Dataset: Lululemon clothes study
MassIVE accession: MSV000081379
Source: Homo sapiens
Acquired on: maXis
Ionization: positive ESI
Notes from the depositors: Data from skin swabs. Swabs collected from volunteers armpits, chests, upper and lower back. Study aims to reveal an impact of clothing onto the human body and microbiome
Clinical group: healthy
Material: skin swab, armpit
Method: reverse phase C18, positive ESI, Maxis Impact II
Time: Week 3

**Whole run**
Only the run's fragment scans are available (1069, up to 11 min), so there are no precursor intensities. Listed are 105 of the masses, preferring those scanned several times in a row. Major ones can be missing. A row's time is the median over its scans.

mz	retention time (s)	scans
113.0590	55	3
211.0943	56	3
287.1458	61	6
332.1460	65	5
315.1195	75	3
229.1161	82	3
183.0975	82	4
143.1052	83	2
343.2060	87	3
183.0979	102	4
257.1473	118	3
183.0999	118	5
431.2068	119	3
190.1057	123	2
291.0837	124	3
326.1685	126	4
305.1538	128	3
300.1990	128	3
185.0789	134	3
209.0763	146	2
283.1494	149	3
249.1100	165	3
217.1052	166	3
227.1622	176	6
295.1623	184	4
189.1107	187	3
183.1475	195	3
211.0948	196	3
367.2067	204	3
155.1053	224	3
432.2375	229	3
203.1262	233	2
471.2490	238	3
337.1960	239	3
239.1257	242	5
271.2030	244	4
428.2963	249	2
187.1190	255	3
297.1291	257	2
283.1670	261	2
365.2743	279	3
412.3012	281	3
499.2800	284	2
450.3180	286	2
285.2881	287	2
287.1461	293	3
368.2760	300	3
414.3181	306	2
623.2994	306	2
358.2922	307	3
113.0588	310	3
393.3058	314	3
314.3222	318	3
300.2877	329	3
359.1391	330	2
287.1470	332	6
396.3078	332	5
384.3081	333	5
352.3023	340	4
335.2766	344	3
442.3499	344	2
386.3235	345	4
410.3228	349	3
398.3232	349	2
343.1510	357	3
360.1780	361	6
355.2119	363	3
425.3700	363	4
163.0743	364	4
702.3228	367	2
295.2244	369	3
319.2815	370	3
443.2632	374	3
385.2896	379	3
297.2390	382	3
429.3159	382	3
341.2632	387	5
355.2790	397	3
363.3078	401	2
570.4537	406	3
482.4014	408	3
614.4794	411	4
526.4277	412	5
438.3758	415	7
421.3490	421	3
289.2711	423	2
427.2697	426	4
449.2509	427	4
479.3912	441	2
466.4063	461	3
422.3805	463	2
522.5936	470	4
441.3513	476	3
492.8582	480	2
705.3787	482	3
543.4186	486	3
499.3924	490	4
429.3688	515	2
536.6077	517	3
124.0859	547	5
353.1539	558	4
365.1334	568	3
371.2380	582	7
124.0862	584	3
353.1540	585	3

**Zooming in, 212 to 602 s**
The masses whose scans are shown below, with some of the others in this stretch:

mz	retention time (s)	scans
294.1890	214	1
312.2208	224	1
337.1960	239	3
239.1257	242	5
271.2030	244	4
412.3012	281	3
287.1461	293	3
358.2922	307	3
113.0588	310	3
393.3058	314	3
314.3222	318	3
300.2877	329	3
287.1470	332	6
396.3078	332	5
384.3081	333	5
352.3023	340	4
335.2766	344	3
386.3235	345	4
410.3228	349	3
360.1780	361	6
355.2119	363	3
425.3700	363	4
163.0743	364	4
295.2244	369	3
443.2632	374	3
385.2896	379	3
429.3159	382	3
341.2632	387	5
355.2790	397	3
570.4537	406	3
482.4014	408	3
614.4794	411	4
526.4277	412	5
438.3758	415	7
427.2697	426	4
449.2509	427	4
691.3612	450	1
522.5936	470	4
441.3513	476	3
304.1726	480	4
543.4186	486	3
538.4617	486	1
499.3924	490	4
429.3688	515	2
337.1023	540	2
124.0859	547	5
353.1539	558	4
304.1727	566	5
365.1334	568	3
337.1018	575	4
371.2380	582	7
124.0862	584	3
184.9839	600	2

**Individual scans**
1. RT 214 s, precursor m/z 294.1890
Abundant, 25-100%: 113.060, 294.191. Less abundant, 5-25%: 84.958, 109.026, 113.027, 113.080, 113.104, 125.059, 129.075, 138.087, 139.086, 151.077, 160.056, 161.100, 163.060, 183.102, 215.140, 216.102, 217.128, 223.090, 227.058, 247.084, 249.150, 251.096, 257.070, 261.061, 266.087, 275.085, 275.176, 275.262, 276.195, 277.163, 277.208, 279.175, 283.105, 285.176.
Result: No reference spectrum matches. Candidate ion formulas, none certain: C13H28NO6+ 0.20.

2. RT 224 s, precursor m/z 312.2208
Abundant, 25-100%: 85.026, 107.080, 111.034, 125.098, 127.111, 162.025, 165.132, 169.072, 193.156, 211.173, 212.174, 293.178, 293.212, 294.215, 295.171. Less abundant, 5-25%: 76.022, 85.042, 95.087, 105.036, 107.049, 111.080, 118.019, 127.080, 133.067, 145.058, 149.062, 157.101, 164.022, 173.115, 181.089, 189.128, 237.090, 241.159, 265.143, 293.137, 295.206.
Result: Ion formula probably C18H31O4+. The selected precursor is its M+1 isotope peak.

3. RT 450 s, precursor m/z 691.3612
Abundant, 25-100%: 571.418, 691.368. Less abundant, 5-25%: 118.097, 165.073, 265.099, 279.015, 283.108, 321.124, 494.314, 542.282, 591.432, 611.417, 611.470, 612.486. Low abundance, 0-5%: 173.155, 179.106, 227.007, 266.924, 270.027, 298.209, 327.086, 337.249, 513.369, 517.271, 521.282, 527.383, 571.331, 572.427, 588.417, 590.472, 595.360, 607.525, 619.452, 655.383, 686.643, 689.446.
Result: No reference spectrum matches. No formula scored well. Precursor loses HCl to 655.383. Small ions: 118.097 C4H12N3O+.

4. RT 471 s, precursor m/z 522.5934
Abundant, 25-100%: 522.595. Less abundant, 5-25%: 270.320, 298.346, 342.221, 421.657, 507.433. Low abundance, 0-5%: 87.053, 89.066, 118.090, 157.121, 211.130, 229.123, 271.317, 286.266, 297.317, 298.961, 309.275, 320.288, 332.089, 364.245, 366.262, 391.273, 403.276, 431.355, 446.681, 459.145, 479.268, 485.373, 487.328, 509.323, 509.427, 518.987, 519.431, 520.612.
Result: Ion formula probably C36H76N+. This scan alone may not settle the call.

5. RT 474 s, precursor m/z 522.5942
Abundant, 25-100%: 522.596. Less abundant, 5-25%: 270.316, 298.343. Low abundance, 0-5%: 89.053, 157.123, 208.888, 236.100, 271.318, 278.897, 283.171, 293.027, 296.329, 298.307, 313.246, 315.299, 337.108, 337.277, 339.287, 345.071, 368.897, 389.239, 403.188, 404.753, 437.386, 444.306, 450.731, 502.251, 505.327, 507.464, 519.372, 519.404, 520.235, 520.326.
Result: Ion formula probably C36H76N+. This scan alone may not settle the call.

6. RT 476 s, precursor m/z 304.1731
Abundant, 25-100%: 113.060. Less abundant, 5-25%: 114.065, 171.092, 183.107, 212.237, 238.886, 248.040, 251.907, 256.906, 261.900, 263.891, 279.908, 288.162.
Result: Ion formula probably C14H26NO6+. This scan alone may not settle the call. (p = 0.68).
Assigned peaks: 113.060 C6H9O2+
Candidates for C14H22O6 [M+NH4]+, with the chance of each: C=C(C)C(=O)OCCOCCOCCOC(=O)C(=C)C 0.31; CC=CC(=O)OCCOCCOCCOC(=O)C=CC 0.03; other 0.66

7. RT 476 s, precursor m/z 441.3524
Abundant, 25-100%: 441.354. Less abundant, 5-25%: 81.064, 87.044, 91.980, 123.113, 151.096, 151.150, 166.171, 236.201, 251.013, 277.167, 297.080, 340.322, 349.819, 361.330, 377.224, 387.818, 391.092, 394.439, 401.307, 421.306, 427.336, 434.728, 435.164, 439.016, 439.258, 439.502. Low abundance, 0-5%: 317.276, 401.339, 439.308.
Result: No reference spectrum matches. No formula scored well. Small ions: 151.150 C11H19+, 87.044 C4H7O2+.

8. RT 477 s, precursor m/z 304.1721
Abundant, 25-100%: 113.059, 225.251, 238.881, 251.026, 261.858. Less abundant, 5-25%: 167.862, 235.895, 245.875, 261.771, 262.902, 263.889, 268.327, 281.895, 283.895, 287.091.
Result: Ion formula probably C14H26NO6+. This scan alone may not settle the call. Some main peaks are unassigned, so the spectrum may be mixed.

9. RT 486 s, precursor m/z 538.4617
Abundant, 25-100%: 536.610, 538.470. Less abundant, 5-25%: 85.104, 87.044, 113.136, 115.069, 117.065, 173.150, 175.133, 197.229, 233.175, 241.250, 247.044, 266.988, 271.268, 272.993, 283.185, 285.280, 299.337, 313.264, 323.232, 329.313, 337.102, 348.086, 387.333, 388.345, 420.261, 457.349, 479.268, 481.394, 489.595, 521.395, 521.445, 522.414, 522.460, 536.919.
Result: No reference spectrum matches. No formula scored well. Small ions: 117.065 C4H9N2O2+, 87.044 C4H7O2+.

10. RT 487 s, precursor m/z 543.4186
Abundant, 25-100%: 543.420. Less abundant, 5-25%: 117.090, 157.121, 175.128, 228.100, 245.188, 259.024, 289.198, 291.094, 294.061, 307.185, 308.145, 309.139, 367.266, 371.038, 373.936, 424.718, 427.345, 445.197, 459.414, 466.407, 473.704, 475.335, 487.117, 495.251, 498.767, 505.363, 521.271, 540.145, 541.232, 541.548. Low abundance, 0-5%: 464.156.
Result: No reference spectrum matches. Candidate ion formulas, none certain: C30H59N2O4S+ 0.11.

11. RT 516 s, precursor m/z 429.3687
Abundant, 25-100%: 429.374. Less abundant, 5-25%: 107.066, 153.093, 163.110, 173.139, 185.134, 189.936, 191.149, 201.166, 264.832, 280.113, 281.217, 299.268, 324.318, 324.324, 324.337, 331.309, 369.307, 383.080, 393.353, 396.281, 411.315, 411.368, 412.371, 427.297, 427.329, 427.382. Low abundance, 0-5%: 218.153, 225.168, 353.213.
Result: Ion formula probably C29H49O2+. This scan alone may not settle the call.

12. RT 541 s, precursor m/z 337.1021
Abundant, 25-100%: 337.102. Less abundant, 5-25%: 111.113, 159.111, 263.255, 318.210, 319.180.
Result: Ion formula probably C18H18NaO5+. This ion alone may not settle the call.

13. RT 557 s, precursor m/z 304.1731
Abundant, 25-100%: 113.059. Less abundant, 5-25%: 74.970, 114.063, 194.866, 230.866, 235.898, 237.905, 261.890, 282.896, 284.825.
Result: Ion formula probably C14H26NO6+. This scan alone may not settle the call. Some main peaks are unassigned, so the spectrum may be mixed.

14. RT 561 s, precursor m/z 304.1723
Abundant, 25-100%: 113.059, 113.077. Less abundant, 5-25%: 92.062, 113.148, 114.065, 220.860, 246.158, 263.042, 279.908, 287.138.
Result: Ion formula probably C14H26NO6+. This scan alone may not settle the call.

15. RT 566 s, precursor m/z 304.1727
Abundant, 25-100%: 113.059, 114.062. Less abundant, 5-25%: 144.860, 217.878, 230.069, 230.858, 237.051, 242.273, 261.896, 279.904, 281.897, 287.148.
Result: Ion formula probably C14H26NO6+. This scan alone may not settle the call. Some main peaks are unassigned, so the spectrum may be mixed.

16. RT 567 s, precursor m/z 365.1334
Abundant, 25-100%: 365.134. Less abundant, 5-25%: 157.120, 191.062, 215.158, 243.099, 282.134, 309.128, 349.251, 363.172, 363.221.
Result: Ion formula probably C20H22NaO5+. This ion alone may not settle the call.

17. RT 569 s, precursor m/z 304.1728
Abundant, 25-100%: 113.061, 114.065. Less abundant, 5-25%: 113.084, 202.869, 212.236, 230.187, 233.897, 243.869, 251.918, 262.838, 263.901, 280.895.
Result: Ion formula probably C14H26NO6+. This scan alone may not settle the call.

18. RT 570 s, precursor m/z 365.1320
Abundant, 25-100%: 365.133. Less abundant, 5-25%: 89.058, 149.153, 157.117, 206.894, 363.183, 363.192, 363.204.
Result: Ion formula probably C20H22NaO5+. This ion alone may not settle the call.

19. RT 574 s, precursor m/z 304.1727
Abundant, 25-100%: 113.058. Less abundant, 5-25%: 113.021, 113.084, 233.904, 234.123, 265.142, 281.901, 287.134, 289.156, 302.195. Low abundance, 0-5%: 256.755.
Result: The ion is C14H26NO6+. This scan alone may not settle the call. Some main peaks are unassigned, so the spectrum may be mixed.

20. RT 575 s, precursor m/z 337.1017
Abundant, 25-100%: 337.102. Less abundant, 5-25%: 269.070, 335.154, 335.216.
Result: Ion formula probably C18H18NaO5+. This ion alone may not settle the call.

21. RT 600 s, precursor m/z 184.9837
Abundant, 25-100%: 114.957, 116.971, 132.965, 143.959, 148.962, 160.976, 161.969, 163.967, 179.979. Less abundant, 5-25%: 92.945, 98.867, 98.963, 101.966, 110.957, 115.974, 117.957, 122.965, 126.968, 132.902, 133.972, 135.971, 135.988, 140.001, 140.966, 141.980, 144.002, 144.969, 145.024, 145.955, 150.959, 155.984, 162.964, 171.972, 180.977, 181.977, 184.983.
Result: Likely inorganic or metal-containing ion. This scan alone may not settle the call. (p = 0.78)

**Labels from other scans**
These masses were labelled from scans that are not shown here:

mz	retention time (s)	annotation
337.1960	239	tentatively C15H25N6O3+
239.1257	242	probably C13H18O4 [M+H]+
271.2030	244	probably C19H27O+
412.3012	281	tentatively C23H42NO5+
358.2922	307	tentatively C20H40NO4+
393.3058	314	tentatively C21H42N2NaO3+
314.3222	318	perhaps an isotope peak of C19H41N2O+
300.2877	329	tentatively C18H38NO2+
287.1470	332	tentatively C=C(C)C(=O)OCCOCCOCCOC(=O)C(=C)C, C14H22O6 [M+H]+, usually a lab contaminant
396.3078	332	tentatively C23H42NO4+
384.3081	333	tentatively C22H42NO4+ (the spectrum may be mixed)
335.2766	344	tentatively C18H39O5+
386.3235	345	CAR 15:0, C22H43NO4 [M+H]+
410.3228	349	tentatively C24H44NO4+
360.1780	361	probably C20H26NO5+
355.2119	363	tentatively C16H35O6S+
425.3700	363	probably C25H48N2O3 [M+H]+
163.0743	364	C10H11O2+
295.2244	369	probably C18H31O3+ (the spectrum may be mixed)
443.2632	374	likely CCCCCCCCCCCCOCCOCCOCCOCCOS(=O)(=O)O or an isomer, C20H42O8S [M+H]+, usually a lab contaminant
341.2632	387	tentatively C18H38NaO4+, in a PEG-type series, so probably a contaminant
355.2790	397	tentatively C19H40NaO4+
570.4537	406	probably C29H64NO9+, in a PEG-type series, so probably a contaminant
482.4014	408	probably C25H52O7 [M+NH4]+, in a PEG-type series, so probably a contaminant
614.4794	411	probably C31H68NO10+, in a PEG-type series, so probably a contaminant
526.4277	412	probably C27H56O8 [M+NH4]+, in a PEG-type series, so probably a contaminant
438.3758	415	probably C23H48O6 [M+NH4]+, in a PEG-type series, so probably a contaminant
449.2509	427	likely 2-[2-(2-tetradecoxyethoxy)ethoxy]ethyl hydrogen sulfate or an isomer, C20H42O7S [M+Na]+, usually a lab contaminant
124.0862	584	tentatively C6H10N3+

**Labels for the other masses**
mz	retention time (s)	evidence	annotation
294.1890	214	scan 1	unlabelled
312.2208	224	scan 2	perhaps an isotope peak of C18H31O4+
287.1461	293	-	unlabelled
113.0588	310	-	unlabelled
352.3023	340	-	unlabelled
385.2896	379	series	probably a PEG-type polymer or detergent, in a series 44.026 Da apart in neutral mass
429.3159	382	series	probably a PEG-type polymer or detergent, in a series 44.026 Da apart in neutral mass
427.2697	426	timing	probably [M+H]+ of the molecule that gives 449.2509 (C20H42O7S), usually a lab contaminant
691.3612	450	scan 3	unlabelled
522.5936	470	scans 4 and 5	tentatively C36H76N+
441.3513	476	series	probably a PEG-type polymer or detergent, in a series 44.026 Da apart in neutral mass
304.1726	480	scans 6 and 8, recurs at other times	tentatively C14H26NO6+ (perhaps background, or a peak's tail)
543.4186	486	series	probably a PEG-type polymer or detergent, in a series 44.026 Da apart in neutral mass
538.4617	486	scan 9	unlabelled
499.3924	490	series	probably a PEG-type polymer or detergent, in a series 44.026 Da apart in neutral mass
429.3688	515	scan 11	tentatively C29H49O2+
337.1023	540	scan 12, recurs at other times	tentatively C18H18NaO5+ (perhaps background, or a peak's tail)
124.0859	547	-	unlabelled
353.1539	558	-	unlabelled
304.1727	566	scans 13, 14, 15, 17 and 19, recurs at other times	tentatively C14H26NO6+ (the spectrum may be mixed) (perhaps background, or a peak's tail)
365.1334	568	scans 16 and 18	tentatively C20H22NaO5+
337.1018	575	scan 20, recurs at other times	tentatively C18H18NaO5+ (perhaps background, or a peak's tail)
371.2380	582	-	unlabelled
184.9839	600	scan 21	probably an inorganic or metal-containing ion

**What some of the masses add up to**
- At 427 s, 2 masses probably come from one molecule, likely 2-[2-(2-tetradecoxyethoxy)ethoxy]ethyl hydrogen sulfate or an isomer (C20H42O7S), usually a lab contaminant: 449.2509 [M+Na]+ and 427.2697 [M+H]+.